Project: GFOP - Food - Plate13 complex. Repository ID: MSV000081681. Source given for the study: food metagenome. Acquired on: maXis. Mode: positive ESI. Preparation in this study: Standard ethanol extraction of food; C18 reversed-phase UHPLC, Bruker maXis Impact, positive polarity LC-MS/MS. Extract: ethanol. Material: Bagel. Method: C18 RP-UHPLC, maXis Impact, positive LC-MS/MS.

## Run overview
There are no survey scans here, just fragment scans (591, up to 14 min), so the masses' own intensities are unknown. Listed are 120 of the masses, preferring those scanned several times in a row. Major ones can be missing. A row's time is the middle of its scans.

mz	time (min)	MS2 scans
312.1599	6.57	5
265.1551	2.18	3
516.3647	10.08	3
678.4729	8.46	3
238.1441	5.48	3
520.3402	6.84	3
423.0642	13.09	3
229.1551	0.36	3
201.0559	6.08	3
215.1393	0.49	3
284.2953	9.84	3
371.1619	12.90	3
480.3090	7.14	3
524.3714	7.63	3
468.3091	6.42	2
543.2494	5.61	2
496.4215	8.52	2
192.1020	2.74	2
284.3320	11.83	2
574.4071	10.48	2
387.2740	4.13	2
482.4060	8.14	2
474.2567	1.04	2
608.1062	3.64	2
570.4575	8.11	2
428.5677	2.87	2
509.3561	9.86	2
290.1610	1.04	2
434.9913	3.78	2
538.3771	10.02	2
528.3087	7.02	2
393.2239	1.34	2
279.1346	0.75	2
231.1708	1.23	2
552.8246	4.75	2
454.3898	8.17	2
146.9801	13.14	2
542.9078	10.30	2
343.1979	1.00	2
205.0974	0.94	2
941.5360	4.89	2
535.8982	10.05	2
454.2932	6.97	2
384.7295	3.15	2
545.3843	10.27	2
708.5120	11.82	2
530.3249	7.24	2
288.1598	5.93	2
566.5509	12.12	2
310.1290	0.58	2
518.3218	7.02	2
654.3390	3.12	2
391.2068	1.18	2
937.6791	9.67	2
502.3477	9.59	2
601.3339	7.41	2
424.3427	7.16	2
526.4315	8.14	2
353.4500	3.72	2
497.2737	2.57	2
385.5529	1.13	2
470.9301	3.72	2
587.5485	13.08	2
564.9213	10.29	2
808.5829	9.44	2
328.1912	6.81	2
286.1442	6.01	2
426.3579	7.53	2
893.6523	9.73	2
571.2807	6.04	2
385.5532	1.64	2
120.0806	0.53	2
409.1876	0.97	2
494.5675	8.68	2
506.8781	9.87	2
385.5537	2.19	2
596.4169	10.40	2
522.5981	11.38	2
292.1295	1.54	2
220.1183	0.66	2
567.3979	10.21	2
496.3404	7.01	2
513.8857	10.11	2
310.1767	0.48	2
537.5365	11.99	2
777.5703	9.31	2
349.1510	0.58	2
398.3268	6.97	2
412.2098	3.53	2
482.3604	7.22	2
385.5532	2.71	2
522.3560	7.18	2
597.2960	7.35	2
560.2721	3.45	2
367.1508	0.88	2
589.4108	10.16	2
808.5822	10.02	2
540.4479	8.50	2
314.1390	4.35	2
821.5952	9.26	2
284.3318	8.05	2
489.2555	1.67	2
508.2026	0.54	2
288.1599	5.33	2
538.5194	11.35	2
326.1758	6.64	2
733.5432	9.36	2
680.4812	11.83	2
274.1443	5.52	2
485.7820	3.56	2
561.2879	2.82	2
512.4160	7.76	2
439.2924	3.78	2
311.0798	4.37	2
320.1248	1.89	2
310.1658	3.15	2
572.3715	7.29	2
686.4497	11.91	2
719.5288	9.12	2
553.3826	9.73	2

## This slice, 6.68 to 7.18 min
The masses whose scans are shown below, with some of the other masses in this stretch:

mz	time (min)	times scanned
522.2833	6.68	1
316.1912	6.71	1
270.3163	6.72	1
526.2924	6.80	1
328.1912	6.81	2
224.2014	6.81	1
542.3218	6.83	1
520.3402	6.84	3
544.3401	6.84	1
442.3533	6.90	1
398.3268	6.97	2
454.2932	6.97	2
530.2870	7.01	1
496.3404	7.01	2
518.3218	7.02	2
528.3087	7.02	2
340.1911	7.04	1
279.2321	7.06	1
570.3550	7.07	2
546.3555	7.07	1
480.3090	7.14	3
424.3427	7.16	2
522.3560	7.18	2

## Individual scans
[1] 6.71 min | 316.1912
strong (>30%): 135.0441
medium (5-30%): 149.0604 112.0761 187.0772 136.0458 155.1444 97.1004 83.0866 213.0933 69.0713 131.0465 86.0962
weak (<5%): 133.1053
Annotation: Tentative composition C19H26NO3+. The call may need more than this one scan.
Fragment ions: 86.0962 C5H12N+ | 97.1004 C7H13+ | 112.0761 C6H10NO+ | 135.0441 C8H7O2+ | 149.0604 C9H9O2+
Ranked candidates for C19H25NO3 [M+H]+: 28% piperettine, O=C(CCCCC=Cc1ccc2c(c1)OCO2)N1CCCCC1 | 72% other

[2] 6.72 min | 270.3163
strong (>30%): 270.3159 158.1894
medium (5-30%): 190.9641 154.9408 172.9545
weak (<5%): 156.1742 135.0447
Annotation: C18H40N+; most likely C18H40N as [M]+. No structure assigned. Class: Organonitrogen compounds.
Fragment ions: 156.1742 C10H22N+ | 158.1894 C10H24N+ | 270.3159 C18H40N+ (precursor)

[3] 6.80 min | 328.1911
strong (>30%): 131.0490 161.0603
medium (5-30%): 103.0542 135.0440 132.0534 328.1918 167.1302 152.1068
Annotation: Composition C20H26NO3+; not identified further. Class: Benzodioxoles.
Fragment ions: 103.0542 C8H7+ | 131.0490 C9H7O+ | 135.0440 C8H7O2+ | 152.1068 C9H14NO+ | 161.0603 C10H9O2+ | 328.1918 C20H26NO3+ (precursor)

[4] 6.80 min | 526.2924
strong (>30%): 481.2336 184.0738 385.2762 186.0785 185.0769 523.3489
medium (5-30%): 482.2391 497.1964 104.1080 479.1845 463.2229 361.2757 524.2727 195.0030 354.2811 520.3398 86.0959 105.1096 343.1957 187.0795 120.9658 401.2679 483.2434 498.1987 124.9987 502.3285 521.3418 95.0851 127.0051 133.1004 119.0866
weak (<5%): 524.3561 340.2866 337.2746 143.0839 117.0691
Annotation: Composition C27H45NO7P+; not identified further. A better scan would help confirm this.

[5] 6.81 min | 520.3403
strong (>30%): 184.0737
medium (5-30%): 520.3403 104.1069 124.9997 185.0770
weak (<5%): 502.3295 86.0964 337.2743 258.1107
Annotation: LPC 18:2, C26H50NO7P, [M+H]+; lysophosphatidylcholine by its class-specific fragments.
Fragment ions: 104.1069 C5H14NO+ | 124.9997 C2H6O4P+ | 184.0737 C5H15NO4P+ | 502.3295 C26H49NO6P+ loss of H2O | 520.3403 C26H51NO7P+ (precursor)

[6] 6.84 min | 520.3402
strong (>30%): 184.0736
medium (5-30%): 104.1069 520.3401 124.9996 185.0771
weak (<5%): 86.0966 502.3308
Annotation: Lipid: LPC 18:2 (C26H50NO7P, [M+H]+).
Fragment ions: 86.0966 C5H12N+ | 104.1069 C5H14NO+ | 124.9996 C2H6O4P+ | 184.0736 C5H15NO4P+ | 520.3401 C26H51NO7P+ (precursor)

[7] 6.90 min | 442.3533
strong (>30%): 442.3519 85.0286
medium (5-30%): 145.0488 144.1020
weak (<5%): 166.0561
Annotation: C25H48NO5+; most likely C25H47NO5 as [M+H]+. No structure assigned.
Fragment ions: 85.0286 C4H5O2+ | 144.1020 C7H14NO2+ | 145.0488 C6H9O4+ | 442.3519 C25H48NO5+ (precursor)

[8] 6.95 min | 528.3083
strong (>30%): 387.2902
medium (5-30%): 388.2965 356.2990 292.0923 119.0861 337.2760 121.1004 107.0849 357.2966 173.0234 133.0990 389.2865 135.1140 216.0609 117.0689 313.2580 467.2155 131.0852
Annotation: [M+H]+ of LPE 22:5, C27H46NO7P (rule-based lipid annotation).
Fragment ions: 107.0849 C8H11+ | 117.0689 C9H9+ | 119.0861 C9H11+ | 121.1004 C9H13+ | 131.0852 C10H11+ | 387.2902 C25H39O3+

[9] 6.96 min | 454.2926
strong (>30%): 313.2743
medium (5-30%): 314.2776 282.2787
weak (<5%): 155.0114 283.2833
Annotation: LPE 16:0, C21H44NO7P, [M+H]+; lysophosphatidylethanolamine by its class-specific fragments. Branching and the place of the chain on the backbone are not determined.
Fragment ions: 282.2787 C18H36NO+ | 313.2743 C19H37O3+

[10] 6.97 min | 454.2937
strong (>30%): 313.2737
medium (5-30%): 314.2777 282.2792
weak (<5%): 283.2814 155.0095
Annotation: Fragments are those of a lysophosphatidylethanolamine. Mass fits LPE 16:0, C21H44NO7P, as [M+H]+. The spectrum gives chain length, not branching or attachment site.
Fragment ions: 282.2792 C18H36NO+ | 313.2737 C19H37O3+

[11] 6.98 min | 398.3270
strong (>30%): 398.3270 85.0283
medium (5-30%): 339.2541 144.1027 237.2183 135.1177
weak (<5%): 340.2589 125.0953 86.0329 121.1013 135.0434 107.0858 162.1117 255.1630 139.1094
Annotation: [M+H]+ of CAR 16:1, C23H43NO4 (rule-based lipid annotation).
Fragment ions: 85.0283 C4H5O2+ | 121.1013 C9H13+ | 125.0953 C8H13O+ | 135.0434 C8H7O2+ | 135.1177 C10H15+ | 144.1027 C7H14NO2+ | 398.3270 C23H44NO4+ (precursor)

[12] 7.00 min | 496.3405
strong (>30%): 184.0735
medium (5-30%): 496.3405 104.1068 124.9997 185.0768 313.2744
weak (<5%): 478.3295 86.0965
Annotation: [M+H]+ of LPC 16:0, C24H50NO7P (rule-based lipid annotation).
Fragment ions: 104.1068 C5H14NO+ | 124.9997 C2H6O4P+ | 184.0735 C5H15NO4P+ | 313.2744 C19H37O3+ | 478.3295 C24H49NO6P+ loss of H2O | 496.3405 C24H51NO7P+ (precursor)

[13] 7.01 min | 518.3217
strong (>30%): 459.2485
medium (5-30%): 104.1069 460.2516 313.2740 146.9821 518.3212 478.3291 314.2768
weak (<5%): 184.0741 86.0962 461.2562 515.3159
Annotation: Elutes with scan 12, and together they fit one molecule, C24H50NO7P, as [M+H]+ there and [M+Na]+ here. C24H50NO7P, [M+Na]+: LPC 16:0 or an isomer (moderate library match). Branching and the place of the chain on the backbone are not determined. (lysophosphatidylcholine).
Fragment ions: 86.0962 C5H12N+ | 104.1069 C5H14NO+ | 146.9821 C2H5NaO4P+ | 313.2740 C19H37O3+ | 459.2485 C21H41NaO7P+ loss of C3H9N | 518.3212 C24H50NNaO7P+ (precursor)

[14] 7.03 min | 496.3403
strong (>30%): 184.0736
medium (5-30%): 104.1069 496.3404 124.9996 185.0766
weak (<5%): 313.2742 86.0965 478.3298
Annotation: LPC 16:0, C24H50NO7P, [M+H]+; lysophosphatidylcholine by its class-specific fragments. Branching and the place of the chain on the backbone are not determined.
Fragment ions: 86.0965 C5H12N+ | 104.1069 C5H14NO+ | 124.9996 C2H6O4P+ | 184.0736 C5H15NO4P+ | 313.2742 C19H37O3+ | 496.3404 C24H51NO7P+ (precursor)

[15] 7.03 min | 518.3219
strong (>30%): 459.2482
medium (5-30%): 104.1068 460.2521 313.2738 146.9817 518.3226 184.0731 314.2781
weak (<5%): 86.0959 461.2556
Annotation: Appears at about the same time as scan 12, and the two masses fit one molecule, C24H50NO7P, as [M+H]+ there and [M+Na]+ here. Tentative: LPC 16:0 (C24H50NO7P, [M+Na]+). The spectrum gives chain length, not branching or attachment site. Compound class: lysophosphatidylcholine.
Fragment ions: 86.0959 C5H12N+ | 104.1068 C5H14NO+ | 146.9817 C2H5NaO4P+ | 313.2738 C19H37O3+ | 459.2482 C21H41NaO7P+ loss of C3H9N | 518.3226 C24H50NNaO7P+ (precursor)

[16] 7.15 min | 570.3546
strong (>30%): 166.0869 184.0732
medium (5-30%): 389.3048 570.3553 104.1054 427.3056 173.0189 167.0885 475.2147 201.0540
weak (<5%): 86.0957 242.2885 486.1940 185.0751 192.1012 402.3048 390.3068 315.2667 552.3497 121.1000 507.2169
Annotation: lysophosphatidylcholine; LPC 22:5; C30H52NO7P; [M+H]+.
Fragment ions: 86.0957 C5H12N+ | 166.0869 C9H12NO2+ | 184.0732 C5H15NO4P+ | 192.1012 C11H14NO2+ | 201.0540 C12H9O3+ | 389.3048 C25H41O3+ | 570.3553 C30H53NO7P+ (precursor)

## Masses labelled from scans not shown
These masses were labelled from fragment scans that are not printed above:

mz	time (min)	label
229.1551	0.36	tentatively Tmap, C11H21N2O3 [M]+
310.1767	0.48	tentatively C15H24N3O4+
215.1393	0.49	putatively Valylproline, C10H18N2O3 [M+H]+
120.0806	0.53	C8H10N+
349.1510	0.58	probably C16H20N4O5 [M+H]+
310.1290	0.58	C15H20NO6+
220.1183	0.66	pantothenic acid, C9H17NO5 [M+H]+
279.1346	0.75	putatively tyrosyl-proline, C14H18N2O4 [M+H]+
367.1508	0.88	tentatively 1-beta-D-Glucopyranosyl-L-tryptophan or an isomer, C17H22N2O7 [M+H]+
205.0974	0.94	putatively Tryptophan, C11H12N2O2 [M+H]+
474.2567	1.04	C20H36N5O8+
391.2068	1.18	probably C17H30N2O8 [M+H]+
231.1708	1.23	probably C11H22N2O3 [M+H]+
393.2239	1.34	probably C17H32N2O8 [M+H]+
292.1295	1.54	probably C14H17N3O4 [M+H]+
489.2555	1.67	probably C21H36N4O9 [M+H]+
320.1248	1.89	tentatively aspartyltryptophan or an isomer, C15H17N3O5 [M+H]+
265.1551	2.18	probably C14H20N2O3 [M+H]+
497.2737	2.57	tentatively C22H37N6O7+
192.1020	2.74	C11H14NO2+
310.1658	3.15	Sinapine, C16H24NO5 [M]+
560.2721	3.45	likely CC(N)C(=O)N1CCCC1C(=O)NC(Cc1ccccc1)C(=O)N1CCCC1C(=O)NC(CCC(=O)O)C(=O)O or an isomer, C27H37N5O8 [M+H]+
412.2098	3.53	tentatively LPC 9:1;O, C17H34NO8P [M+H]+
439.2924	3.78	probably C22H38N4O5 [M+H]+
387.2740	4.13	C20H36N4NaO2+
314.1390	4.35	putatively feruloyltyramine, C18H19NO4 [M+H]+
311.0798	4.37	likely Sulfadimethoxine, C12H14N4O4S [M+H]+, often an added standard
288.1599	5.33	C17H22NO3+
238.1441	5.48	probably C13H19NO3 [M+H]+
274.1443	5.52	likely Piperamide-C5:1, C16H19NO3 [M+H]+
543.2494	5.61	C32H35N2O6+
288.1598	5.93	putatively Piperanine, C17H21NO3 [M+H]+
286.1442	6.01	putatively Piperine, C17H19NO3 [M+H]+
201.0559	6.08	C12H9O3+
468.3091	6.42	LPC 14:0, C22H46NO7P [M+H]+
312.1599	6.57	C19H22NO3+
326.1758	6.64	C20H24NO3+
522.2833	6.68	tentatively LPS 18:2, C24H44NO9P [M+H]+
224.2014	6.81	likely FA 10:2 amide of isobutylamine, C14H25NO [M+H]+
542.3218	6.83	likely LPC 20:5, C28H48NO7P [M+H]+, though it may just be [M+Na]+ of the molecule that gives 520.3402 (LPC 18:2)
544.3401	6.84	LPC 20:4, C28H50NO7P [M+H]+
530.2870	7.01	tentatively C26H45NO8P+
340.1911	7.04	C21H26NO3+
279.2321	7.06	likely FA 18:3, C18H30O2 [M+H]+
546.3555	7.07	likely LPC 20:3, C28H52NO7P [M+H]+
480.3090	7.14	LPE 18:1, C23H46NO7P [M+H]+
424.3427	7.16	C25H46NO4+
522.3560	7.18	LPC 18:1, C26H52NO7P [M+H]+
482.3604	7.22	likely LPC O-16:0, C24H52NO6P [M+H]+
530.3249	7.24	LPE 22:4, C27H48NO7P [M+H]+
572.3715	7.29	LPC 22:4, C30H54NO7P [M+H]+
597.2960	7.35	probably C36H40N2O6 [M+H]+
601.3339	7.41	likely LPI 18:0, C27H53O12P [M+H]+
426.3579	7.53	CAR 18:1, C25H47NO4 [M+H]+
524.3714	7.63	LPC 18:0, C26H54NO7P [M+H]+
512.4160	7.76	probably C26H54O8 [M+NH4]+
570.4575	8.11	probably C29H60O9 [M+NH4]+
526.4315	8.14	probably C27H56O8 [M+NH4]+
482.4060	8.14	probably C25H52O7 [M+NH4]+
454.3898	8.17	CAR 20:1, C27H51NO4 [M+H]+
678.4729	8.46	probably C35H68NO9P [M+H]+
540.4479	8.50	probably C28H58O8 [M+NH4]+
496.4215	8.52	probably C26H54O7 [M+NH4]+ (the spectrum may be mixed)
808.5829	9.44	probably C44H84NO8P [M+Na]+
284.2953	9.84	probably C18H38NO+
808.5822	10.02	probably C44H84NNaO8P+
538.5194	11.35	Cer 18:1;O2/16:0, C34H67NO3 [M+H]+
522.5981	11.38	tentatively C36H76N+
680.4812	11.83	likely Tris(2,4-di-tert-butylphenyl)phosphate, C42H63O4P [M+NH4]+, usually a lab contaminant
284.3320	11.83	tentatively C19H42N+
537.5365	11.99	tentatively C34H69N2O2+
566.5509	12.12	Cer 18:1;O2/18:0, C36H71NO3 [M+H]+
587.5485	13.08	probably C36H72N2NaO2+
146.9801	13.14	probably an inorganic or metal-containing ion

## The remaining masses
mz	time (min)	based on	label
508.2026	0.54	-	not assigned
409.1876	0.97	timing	probably [2M+H]+ of the molecule that gives 205.0974 (putatively Tryptophan)
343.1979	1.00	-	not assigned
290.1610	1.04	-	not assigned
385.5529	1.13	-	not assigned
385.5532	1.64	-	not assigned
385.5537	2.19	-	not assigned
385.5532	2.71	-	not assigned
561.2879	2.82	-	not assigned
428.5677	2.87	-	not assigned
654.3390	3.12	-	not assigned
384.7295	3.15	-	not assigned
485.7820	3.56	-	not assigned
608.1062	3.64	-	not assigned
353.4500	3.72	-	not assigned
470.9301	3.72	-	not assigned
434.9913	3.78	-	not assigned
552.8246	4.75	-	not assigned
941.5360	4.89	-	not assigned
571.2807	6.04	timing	probably [2M+H]+ of the molecule that gives 286.1442 (putatively Piperine)
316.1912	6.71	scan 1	tentatively C19H26NO3+
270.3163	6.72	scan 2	probably C18H40N [M]+
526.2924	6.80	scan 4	probably C27H45NO7P+
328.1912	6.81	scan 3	C20H26NO3+
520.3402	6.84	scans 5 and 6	LPC 18:2, C26H50NO7P [M+H]+
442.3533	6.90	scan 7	probably C25H47NO5 [M+H]+
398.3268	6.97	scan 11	CAR 16:1, C23H43NO4 [M+H]+
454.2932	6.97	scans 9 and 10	LPE 16:0, C21H44NO7P [M+H]+
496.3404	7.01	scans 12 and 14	LPC 16:0, C24H50NO7P [M+H]+
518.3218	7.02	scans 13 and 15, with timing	probably [M+Na]+ of the molecule that gives 496.3404 (LPC 16:0)
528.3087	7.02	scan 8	LPE 22:5, C27H46NO7P [M+H]+
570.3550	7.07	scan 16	LPC 22:5, C30H52NO7P [M+H]+
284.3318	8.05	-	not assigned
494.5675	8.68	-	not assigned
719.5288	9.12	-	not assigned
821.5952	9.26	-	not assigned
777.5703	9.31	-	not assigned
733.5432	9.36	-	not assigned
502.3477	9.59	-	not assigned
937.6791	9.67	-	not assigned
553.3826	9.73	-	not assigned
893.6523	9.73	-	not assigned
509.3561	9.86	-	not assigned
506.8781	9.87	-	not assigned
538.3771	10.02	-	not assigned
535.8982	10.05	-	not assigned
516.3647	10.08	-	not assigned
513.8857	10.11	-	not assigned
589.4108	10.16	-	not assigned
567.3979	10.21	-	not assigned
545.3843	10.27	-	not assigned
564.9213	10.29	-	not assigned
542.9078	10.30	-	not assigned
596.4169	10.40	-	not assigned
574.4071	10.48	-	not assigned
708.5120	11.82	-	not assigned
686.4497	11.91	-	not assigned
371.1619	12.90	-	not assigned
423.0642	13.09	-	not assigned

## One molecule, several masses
- At 0.94 min, 2 masses probably come from one molecule, putatively Tryptophan (C11H12N2O2): 205.0974 [M+H]+ and 409.1876 [2M+H]+.
- At 6.01 min, 2 masses probably come from one molecule, putatively Piperine (C17H19NO3): 286.1442 [M+H]+ and 571.2807 [2M+H]+.
- At 7.01 min, 2 masses probably come from one molecule, LPC 16:0 (C24H50NO7P): 496.3404 [M+H]+ and 518.3218 [M+Na]+.